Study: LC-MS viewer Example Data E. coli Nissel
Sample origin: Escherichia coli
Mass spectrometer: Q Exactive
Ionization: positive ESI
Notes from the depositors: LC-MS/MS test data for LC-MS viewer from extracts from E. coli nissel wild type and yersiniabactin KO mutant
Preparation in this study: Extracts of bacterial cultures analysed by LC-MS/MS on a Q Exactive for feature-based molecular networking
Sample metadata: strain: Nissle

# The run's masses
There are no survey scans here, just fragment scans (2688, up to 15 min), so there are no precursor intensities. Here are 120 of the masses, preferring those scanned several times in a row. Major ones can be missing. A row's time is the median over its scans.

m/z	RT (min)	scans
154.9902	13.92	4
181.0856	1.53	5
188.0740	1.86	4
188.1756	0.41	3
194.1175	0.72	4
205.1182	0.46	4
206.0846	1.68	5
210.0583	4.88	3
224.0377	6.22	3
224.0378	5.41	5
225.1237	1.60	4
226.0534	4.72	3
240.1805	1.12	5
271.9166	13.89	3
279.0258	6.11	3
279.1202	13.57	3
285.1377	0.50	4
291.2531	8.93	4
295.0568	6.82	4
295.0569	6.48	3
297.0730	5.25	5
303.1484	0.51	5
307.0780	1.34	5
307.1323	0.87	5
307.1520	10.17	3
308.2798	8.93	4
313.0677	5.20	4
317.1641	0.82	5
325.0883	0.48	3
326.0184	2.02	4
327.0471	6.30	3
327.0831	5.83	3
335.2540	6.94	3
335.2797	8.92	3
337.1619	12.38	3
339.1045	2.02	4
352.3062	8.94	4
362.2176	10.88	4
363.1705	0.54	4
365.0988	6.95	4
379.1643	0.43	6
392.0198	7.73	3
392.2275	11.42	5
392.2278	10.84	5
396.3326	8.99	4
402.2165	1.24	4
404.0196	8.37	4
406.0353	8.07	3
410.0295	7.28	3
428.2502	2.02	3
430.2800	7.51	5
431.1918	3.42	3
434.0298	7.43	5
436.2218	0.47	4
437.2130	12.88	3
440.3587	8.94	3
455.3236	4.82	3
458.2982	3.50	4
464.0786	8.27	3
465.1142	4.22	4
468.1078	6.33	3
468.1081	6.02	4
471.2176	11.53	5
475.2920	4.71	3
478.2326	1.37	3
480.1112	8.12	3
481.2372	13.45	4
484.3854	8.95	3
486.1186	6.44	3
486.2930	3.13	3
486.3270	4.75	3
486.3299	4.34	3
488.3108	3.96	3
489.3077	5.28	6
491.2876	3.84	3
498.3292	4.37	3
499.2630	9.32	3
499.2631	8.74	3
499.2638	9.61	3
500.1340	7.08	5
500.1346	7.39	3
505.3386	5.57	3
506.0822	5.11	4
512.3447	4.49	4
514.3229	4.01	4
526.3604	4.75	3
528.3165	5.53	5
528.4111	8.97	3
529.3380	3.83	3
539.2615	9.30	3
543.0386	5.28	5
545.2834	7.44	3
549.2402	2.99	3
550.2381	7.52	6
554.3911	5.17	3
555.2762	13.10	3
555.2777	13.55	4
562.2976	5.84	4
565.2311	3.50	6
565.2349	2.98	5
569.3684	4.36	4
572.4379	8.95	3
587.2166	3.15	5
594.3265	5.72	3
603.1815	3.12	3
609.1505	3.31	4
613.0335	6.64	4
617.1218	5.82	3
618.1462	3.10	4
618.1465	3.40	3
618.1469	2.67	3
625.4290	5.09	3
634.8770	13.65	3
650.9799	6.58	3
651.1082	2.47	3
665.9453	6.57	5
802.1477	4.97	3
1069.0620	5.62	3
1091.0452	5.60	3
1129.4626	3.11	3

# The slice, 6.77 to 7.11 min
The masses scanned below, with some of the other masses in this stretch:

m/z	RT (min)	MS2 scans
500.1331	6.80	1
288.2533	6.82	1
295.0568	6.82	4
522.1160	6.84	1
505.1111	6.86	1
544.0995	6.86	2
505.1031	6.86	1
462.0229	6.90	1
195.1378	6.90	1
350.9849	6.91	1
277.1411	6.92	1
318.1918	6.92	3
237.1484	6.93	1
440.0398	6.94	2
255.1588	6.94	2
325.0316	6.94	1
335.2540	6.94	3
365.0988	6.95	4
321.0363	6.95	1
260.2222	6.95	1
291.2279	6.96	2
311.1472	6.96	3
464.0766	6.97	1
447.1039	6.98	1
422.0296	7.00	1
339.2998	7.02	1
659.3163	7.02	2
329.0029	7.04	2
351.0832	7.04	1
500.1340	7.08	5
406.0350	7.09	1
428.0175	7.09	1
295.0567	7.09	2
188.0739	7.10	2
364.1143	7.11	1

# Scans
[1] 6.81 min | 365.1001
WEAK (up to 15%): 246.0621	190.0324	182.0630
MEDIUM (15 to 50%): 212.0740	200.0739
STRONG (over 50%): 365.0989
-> Best ion formula, uncertain: C17H21N2O3S2+. Estimated probability 0.80.
Peak assignments: m/z 365.0989 C17H21N2O3S2+ precursor; m/z 246.0621 C10H16NO2S2+; m/z 212.0740 C10H14NO2S+; m/z 200.0739 C9H14NO2S+; m/z 190.0324 C10H8NOS+; m/z 182.0630 C9H12NOS+

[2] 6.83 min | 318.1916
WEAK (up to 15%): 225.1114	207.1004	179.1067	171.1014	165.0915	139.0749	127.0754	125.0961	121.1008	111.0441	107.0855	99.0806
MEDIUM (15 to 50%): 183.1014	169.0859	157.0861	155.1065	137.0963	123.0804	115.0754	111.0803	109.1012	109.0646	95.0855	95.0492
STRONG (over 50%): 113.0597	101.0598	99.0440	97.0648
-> Likely formula C15H24O6 ([M+NH4]+, ion C15H28NO6+). Estimated probability 0.91.
Peak assignments: m/z 225.1114 C12H17O4+; m/z 183.1014 C10H15O3+; m/z 171.1014 C9H15O3+; m/z 169.0859 C9H13O3+; m/z 165.0915 C10H13O2+; m/z 157.0861 C8H13O3+; m/z 155.1065 C9H15O2+; m/z 139.0749 C8H11O2+; m/z 137.0963 C9H13O+; m/z 127.0754 C7H11O2+; m/z 125.0961 C8H13O+; m/z 123.0804 C8H11O+; m/z 121.1008 C9H13+; m/z 115.0754 C6H11O2+; m/z 113.0597 C6H9O2+; m/z 111.0803 C7H11O+; m/z 111.0441 C6H7O2+; m/z 109.1012 C8H13+; m/z 109.0646 C7H9O+; m/z 107.0855 C8H11+; m/z 101.0598 C5H9O2+; m/z 99.0806 C6H11O+; m/z 99.0440 C5H7O2+; m/z 97.0648 C6H9O+; m/z 95.0855 C7H11+; m/z 95.0492 C6H7O+

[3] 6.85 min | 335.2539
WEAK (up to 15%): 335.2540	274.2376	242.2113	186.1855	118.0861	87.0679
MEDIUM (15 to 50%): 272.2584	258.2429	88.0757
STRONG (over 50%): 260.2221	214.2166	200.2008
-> Losses from the precursor: C2H5NO2 to 260.2221. By mass alone: 88.0757 C4H10NO+. Tentative formulas, best first: C16H35N2O5+, score 0.36. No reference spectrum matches.

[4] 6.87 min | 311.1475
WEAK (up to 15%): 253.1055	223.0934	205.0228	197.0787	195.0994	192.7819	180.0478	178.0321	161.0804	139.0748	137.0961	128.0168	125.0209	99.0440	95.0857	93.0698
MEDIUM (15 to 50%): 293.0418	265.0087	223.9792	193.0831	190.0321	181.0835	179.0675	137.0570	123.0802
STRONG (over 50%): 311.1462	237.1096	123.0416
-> Best ion formula, uncertain: C14H24NaO6+. Estimated probability 0.59.
Peak assignments: m/z 311.1462 C14H24NaO6+ precursor; m/z 253.1055 C11H18NaO5+ (C3H6O lost); m/z 237.1096 C11H18NaO4+ (C3H6O2 lost); m/z 223.0934 C10H16NaO4+ (C4H8O2 lost); m/z 197.0787 C8H14NaO4+; m/z 195.0994 C9H16NaO3+; m/z 193.0831 C9H14NaO3+; m/z 181.0835 C8H14NaO3+; m/z 179.0675 C8H12NaO3+; m/z 161.0804 C7H13O4+; m/z 139.0748 C8H11O2+; m/z 137.0961 C9H13O+; m/z 137.0570 C6H10NaO2+; m/z 125.0209 C4H6NaO3+; m/z 123.0802 C8H11O+; m/z 123.0416 C5H8NaO2+; m/z 99.0440 C5H7O2+; m/z 95.0857 C7H11+; m/z 93.0698 C7H9+

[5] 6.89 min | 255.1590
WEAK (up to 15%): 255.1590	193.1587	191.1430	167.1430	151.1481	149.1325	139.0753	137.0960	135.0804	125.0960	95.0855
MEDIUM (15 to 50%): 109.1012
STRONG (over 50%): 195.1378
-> Composition C14H23O4+; not identified further. Estimated probability 0.99.
Peak assignments: m/z 255.1590 C14H23O4+ precursor; m/z 195.1378 C12H19O2+ (C2H4O2 lost); m/z 191.1430 C13H19O+ (CH2O2 + H2O lost); m/z 167.1430 C11H19O+ (C3H4O3 lost); m/z 151.1481 C11H19+; m/z 149.1325 C11H17+; m/z 139.0753 C8H11O2+; m/z 137.0960 C9H13O+; m/z 109.1012 C8H13+; m/z 95.0855 C7H11+

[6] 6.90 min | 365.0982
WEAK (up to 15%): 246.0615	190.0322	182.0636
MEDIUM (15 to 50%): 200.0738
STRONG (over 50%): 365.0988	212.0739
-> Best ion formula, uncertain: C17H21N2O3S2+. Estimated probability 0.80.
Peak assignments: m/z 365.0988 C17H21N2O3S2+ precursor; m/z 246.0615 C10H16NO2S2+; m/z 212.0739 C10H14NO2S+; m/z 200.0738 C9H14NO2S+; m/z 190.0322 C10H8NOS+; m/z 182.0636 C9H12NOS+

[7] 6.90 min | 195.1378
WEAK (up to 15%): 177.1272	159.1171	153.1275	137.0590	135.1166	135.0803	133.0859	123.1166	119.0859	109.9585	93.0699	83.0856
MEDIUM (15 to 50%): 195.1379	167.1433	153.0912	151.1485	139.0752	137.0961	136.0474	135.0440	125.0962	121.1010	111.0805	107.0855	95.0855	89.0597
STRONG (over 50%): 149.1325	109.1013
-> Composition C12H19O2+; not identified further. Estimated probability 1.00.
Peak assignments: m/z 195.1379 C12H19O2+ precursor; m/z 177.1272 C12H17O+ (H2O lost); m/z 167.1433 C11H19O+ (CO lost); m/z 159.1171 C12H15+ (2 H2O lost); m/z 153.1275 C10H17O+ (C2H2O lost); m/z 153.0912 C9H13O2+ (C3H6 lost); m/z 151.1485 C11H19+ (CO2 lost); m/z 149.1325 C11H17+ (CH2O2 lost); m/z 139.0752 C8H11O2+ (C4H8 lost); m/z 137.0961 C9H13O+ (C3H6O lost); m/z 137.0590 C8H9O2+ (C4H10 lost); m/z 135.1166 C10H15+ (C2H4O2 lost); m/z 135.0803 C9H11O+ (C3H8O lost); m/z 125.0962 C8H13O+ (C4H6O lost); m/z 123.1166 C9H15+ (C3H4O2 lost); m/z 121.1010 C9H13+ (C3H6O2 lost); m/z 119.0859 C9H11+ (C3H8O2 lost); m/z 111.0805 C7H11O+ (C5H8O lost); m/z 109.1013 C8H13+ (C4H6O2 lost); m/z 107.0855 C8H11+ (C4H8O2 lost); m/z 95.0855 C7H11+; m/z 93.0699 C7H9+; m/z 83.0856 C6H11+

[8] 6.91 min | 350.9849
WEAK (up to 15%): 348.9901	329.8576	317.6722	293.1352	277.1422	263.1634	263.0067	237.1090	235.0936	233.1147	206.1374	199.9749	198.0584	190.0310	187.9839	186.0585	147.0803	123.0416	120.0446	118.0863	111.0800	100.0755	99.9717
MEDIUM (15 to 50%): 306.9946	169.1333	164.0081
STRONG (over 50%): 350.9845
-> Losses from the precursor: CO2 to 306.9946. By mass alone: 118.0863 C5H12NO2+. Formula: undetermined. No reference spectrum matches.

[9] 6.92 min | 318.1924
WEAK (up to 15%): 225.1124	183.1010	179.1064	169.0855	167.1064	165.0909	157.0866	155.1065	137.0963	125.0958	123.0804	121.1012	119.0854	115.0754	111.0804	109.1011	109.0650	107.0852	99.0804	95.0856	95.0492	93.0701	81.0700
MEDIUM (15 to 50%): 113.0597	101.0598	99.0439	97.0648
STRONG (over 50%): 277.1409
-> Likely formula C15H24O6 ([M+NH4]+, ion C15H28NO6+). Estimated probability 0.89.
Peak assignments: m/z 225.1124 C12H17O4+; m/z 169.0855 C9H13O3+; m/z 167.1064 C10H15O2+; m/z 157.0866 C8H13O3+; m/z 155.1065 C9H15O2+; m/z 137.0963 C9H13O+; m/z 123.0804 C8H11O+; m/z 121.1012 C9H13+; m/z 115.0754 C6H11O2+; m/z 113.0597 C6H9O2+; m/z 111.0804 C7H11O+; m/z 109.1011 C8H13+; m/z 109.0650 C7H9O+; m/z 107.0852 C8H11+; m/z 101.0598 C5H9O2+; m/z 99.0804 C6H11O+; m/z 99.0439 C5H7O2+; m/z 97.0648 C6H9O+; m/z 95.0856 C7H11+; m/z 93.0701 C7H9+

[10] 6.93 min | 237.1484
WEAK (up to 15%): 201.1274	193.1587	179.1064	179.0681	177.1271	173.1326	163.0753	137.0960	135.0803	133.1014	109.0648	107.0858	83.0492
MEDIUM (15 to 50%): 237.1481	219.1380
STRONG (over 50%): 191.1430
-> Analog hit: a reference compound | CC(C(=O)O)=C1CCC2(C)CCC(O)C(C)C2C1=O | [M+H]+ | delta -30.0106 | -CH2O. Ion C14H21O3+, neutral C14H20O3. The scaffold is a hypothesis.
Peak assignments: m/z 237.1481 C14H21O3+ precursor; m/z 219.1380 C14H19O2+ (H2O lost); m/z 201.1274 C14H17O+ (2 H2O lost); m/z 193.1587 C13H21O+ (CO2 lost); m/z 191.1430 C13H19O+ (CH2O2 lost); m/z 177.1271 C12H17O+ (C2H4O2 lost); m/z 173.1326 C13H17+ (CH2O2 + H2O lost); m/z 137.0960 C9H13O+; m/z 133.1014 C10H13+; m/z 109.0648 C7H9O+; m/z 107.0858 C8H11+; m/z 83.0492 C5H7O+

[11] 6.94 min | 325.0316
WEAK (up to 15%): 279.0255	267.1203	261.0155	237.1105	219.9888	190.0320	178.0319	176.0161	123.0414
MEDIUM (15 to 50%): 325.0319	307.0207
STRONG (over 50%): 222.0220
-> Likely formula C13H12N2O4S2 ([M+H]+, ion C13H13N2O4S2+). Estimated probability 0.96.
Candidates for C13H12N2O4S2 [M+H]+, with the chance of each: O=C(NC(CS)C(=O)O)c1csc(-c2ccccc2O)n1 (in silico): 0.18; none of these: 0.82
Peak assignments: m/z 325.0319 C13H13N2O4S2+ precursor; m/z 307.0207 C13H11N2O3S2+ (H2O lost); m/z 279.0255 C12H11N2O2S2+ (CH2O2 lost); m/z 261.0155 C12H9N2OS2+ (CH2O2 + H2O lost); m/z 222.0220 C10H8NO3S+; m/z 219.9888 C10H6NOS2+; m/z 190.0320 C10H8NOS+; m/z 178.0319 C9H8NOS+; m/z 176.0161 C9H6NOS+

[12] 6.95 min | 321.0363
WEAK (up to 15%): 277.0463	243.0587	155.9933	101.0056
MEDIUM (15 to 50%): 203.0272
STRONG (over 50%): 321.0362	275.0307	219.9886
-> Likely formula C14H12N2O3S2 ([M+H]+, ion C14H13N2O3S2+). Estimated probability 0.98. Class: Carboxylic acids and derivatives.
Candidates for C14H12N2O3S2 [M+H]+, with the chance of each: CC1(C(=O)O)CSC(c2csc(-c3ccccc3O)n2)=N1 (in silico): 0.15; none of these: 0.85
Peak assignments: m/z 321.0362 C14H13N2O3S2+ precursor; m/z 277.0463 C13H13N2OS2+ (CO2 lost); m/z 275.0307 C13H11N2OS2+ (CH2O2 lost); m/z 243.0587 C13H11N2OS+ (CH2O2S lost); m/z 219.9886 C10H6NOS2+; m/z 203.0272 C10H7N2OS+; m/z 101.0056 C4H5OS+

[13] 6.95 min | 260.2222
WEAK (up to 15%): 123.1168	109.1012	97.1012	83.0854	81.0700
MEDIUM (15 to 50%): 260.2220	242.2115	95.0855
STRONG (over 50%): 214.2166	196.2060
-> Likely formula C14H29NO3 ([M+H]+, ion C14H30NO3+). Estimated probability 0.99. Class: Carboxylic acids and derivatives.
Candidates for C14H29NO3 [M+H]+, with the chance of each: NC(CCCCCCCCCCCCO)C(=O)O (in silico): 0.09; CCCCCCCCCCCC(O)C(N)C(=O)O (in silico): 0.08; none of these: 0.83
Peak assignments: m/z 260.2220 C14H30NO3+ precursor; m/z 242.2115 C14H28NO2+ (H2O lost); m/z 214.2166 C13H28NO+ (CH2O2 lost); m/z 196.2060 C13H26N+ (CH2O2 + H2O lost); m/z 123.1168 C9H15+; m/z 109.1012 C8H13+; m/z 97.1012 C7H13+; m/z 95.0855 C7H11+; m/z 83.0854 C6H11+; m/z 81.0700 C6H9+

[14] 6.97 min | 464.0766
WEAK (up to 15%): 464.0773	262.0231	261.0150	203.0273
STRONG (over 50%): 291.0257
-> Tentative formulas, best first: C19H18N3O9S+, score 0.42. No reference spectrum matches.

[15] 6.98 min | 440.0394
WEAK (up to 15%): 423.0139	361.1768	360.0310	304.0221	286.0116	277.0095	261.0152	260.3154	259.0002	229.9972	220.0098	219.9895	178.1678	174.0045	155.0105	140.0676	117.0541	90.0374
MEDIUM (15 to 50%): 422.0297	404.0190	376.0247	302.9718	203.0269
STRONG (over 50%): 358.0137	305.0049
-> Best ion formula, uncertain: C17H18N3O5S3+. Estimated probability 0.53.
Peak assignments: m/z 423.0139 C17H15N2O5S3+ (NH3 lost); m/z 422.0297 C17H16N3O4S3+ (H2O lost); m/z 404.0190 C17H14N3O3S3+ (2 H2O lost); m/z 376.0247 C16H14N3O2S3+ (CH2O2 + H2O lost); m/z 360.0310 C16H14N3OS3+ (CH4O4 lost); m/z 358.0137 C16H12N3OS3+; m/z 305.0049 C13H9N2O3S2+; m/z 302.9718 C13H7N2OS3+; m/z 277.0095 C12H9N2O2S2+; m/z 261.0152 C12H9N2OS2+; m/z 259.0002 C12H7N2OS2+; m/z 220.0098 C7H10NO3S2+; m/z 219.9895 C10H6NOS2+; m/z 203.0269 C10H7N2OS+; m/z 174.0045 C6H8NOS2+; m/z 117.0541 C5H9O3+; m/z 90.0374 C3H8NS+

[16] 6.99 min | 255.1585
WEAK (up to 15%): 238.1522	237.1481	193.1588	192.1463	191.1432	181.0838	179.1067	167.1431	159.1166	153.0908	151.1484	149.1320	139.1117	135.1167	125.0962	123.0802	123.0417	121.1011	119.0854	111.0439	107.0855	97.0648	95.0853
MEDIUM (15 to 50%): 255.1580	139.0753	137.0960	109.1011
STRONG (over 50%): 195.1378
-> Likely formula C14H22O4 ([M+H]+, ion C14H23O4+). Estimated probability 0.88.
Peak assignments: m/z 255.1580 C14H23O4+ precursor; m/z 195.1378 C12H19O2+ (C2H4O2 lost); m/z 193.1588 C13H21O+ (CH2O3 lost); m/z 191.1432 C13H19O+ (CH2O2 + H2O lost); m/z 179.1067 C11H15O2+ (C3H8O2 lost); m/z 167.1431 C11H19O+ (C3H4O3 lost); m/z 159.1166 C12H15+; m/z 153.0908 C9H13O2+; m/z 151.1484 C11H19+; m/z 149.1320 C11H17+; m/z 139.0753 C8H11O2+; m/z 137.0960 C9H13O+; m/z 125.0962 C8H13O+; m/z 123.0802 C8H11O+; m/z 121.1011 C9H13+; m/z 119.0854 C9H11+; m/z 111.0439 C6H7O2+; m/z 109.1011 C8H13+; m/z 107.0855 C8H11+; m/z 97.0648 C6H9O+; m/z 95.0853 C7H11+

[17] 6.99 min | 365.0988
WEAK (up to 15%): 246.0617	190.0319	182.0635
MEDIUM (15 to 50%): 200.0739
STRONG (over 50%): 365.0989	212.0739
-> Best ion formula, uncertain: C17H21N2O3S2+. Estimated probability 0.80.
Peak assignments: m/z 365.0989 C17H21N2O3S2+ precursor; m/z 246.0617 C10H16NO2S2+; m/z 212.0739 C10H14NO2S+; m/z 200.0739 C9H14NO2S+; m/z 190.0319 C10H8NOS+; m/z 182.0635 C9H12NOS+

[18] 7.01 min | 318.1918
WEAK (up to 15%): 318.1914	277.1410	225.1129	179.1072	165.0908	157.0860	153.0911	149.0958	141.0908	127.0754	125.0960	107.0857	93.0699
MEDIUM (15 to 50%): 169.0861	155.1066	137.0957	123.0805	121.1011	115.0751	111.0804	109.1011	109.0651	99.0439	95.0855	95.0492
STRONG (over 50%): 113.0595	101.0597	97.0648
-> Likely formula C15H24O6 ([M+NH4]+, ion C15H28NO6+). Estimated probability 0.91.
Peak assignments: m/z 318.1914 C15H28NO6+ precursor; m/z 225.1129 C12H17O4+; m/z 169.0861 C9H13O3+; m/z 165.0908 C10H13O2+; m/z 157.0860 C8H13O3+; m/z 155.1066 C9H15O2+; m/z 153.0911 C9H13O2+; m/z 149.0958 C10H13O+; m/z 141.0908 C8H13O2+; m/z 137.0957 C9H13O+; m/z 127.0754 C7H11O2+; m/z 125.0960 C8H13O+; m/z 123.0805 C8H11O+; m/z 121.1011 C9H13+; m/z 115.0751 C6H11O2+; m/z 113.0595 C6H9O2+; m/z 111.0804 C7H11O+; m/z 109.1011 C8H13+; m/z 109.0651 C7H9O+; m/z 107.0857 C8H11+; m/z 101.0597 C5H9O2+; m/z 99.0439 C5H7O2+; m/z 97.0648 C6H9O+; m/z 95.0855 C7H11+; m/z 95.0492 C6H7O+; m/z 93.0699 C7H9+

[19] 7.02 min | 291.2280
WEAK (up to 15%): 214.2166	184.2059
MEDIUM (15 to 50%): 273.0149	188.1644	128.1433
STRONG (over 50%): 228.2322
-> Composition C14H31N2O4+; not identified further. This scan alone may not settle the call.

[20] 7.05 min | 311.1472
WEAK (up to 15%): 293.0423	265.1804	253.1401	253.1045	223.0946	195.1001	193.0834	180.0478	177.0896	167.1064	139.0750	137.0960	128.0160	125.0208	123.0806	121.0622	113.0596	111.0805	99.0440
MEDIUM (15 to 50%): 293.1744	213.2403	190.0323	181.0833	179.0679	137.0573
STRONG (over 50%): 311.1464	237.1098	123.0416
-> Best ion formula, uncertain: C14H24NaO6+. Estimated probability 0.59.
Peak assignments: m/z 311.1464 C14H24NaO6+ precursor; m/z 253.1401 C12H22NaO4+ (C2H2O2 lost); m/z 253.1045 C11H18NaO5+ (C3H6O lost); m/z 237.1098 C11H18NaO4+ (C3H6O2 lost); m/z 223.0946 C10H16NaO4+ (C4H8O2 lost); m/z 195.1001 C9H16NaO3+; m/z 193.0834 C9H14NaO3+; m/z 181.0833 C8H14NaO3+; m/z 179.0679 C8H12NaO3+; m/z 177.0896 C9H14NaO2+; m/z 167.1064 C10H15O2+; m/z 139.0750 C8H11O2+; m/z 137.0960 C9H13O+; m/z 137.0573 C6H10NaO2+; m/z 125.0208 C4H6NaO3+; m/z 123.0806 C8H11O+; m/z 123.0416 C5H8NaO2+; m/z 121.0622 C6H10NaO+; m/z 113.0596 C6H9O2+; m/z 111.0805 C7H11O+; m/z 99.0440 C5H7O2+

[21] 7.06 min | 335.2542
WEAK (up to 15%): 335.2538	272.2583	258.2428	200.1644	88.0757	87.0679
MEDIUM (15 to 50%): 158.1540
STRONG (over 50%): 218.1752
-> Best ion formula, uncertain: C16H35N2O5+. Estimated probability 0.64.
Peak assignments: m/z 335.2538 C16H35N2O5+ precursor; m/z 258.2428 C15H32NO2+ (CH3NO3 lost); m/z 218.1752 C11H24NO3+; m/z 200.1644 C11H22NO2+; m/z 158.1540 C9H20NO+; m/z 88.0757 C4H10NO+

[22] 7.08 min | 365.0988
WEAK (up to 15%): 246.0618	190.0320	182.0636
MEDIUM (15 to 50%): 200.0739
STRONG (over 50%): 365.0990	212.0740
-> Best ion formula, uncertain: C17H21N2O3S2+. Estimated probability 0.80.
Peak assignments: m/z 365.0990 C17H21N2O3S2+ precursor; m/z 246.0618 C10H16NO2S2+; m/z 212.0740 C10H14NO2S+; m/z 200.0739 C9H14NO2S+; m/z 190.0320 C10H8NOS+; m/z 182.0636 C9H12NOS+

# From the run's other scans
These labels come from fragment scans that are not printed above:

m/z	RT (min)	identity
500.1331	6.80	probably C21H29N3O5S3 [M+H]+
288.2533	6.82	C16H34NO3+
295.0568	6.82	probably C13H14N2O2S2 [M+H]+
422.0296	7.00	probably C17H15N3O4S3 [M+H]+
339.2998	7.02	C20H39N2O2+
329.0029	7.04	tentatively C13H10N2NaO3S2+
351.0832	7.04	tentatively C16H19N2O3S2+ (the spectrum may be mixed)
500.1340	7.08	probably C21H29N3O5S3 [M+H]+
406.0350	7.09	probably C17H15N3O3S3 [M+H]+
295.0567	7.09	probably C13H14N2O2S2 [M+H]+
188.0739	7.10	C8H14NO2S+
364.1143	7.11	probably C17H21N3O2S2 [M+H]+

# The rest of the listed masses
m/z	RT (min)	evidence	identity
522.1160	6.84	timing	probably [M+Na]+ of the molecule that gives 500.1331 (C21H29N3O5S3)
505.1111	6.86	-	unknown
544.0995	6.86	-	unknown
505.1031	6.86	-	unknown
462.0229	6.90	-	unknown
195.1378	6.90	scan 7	C12H19O2+
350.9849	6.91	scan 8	unknown
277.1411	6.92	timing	probably [M+Na]+ of the molecule that gives 255.1588 (C14H22O4)
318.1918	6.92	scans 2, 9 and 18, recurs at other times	probably C15H24O6 [M+NH4]+ (perhaps background, or a peak's tail)
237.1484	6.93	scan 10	probably C14H20O3 [M+H]+
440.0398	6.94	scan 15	tentatively C17H18N3O5S3+
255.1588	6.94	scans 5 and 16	probably C14H22O4 [M+H]+
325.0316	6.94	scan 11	probably C13H12N2O4S2 [M+H]+
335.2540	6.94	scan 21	tentatively C16H35N2O5+
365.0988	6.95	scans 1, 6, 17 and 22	tentatively C17H21N2O3S2+
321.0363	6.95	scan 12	probably C14H12N2O3S2 [M+H]+
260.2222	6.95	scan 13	probably C14H29NO3 [M+H]+
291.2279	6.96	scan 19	probably C14H31N2O4+
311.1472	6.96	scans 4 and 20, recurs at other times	tentatively C14H24NaO6+ (perhaps background, or a peak's tail)
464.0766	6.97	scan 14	unknown
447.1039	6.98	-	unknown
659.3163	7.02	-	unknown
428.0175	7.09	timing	probably [M+Na]+ of the molecule that gives 406.0350 (C17H15N3O3S3)

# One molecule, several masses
- At 6.80 min, 2 masses probably come from one molecule, C21H29N3O5S3: 500.1331 [M+H]+ and 522.1160 [M+Na]+.
- At 6.94 min, 2 masses probably come from one molecule, C14H22O4: 255.1588 [M+H]+ and 277.1411 [M+Na]+.
- At 7.09 min, 2 masses probably come from one molecule, C17H15N3O3S3: 406.0350 [M+H]+ and 428.0175 [M+Na]+.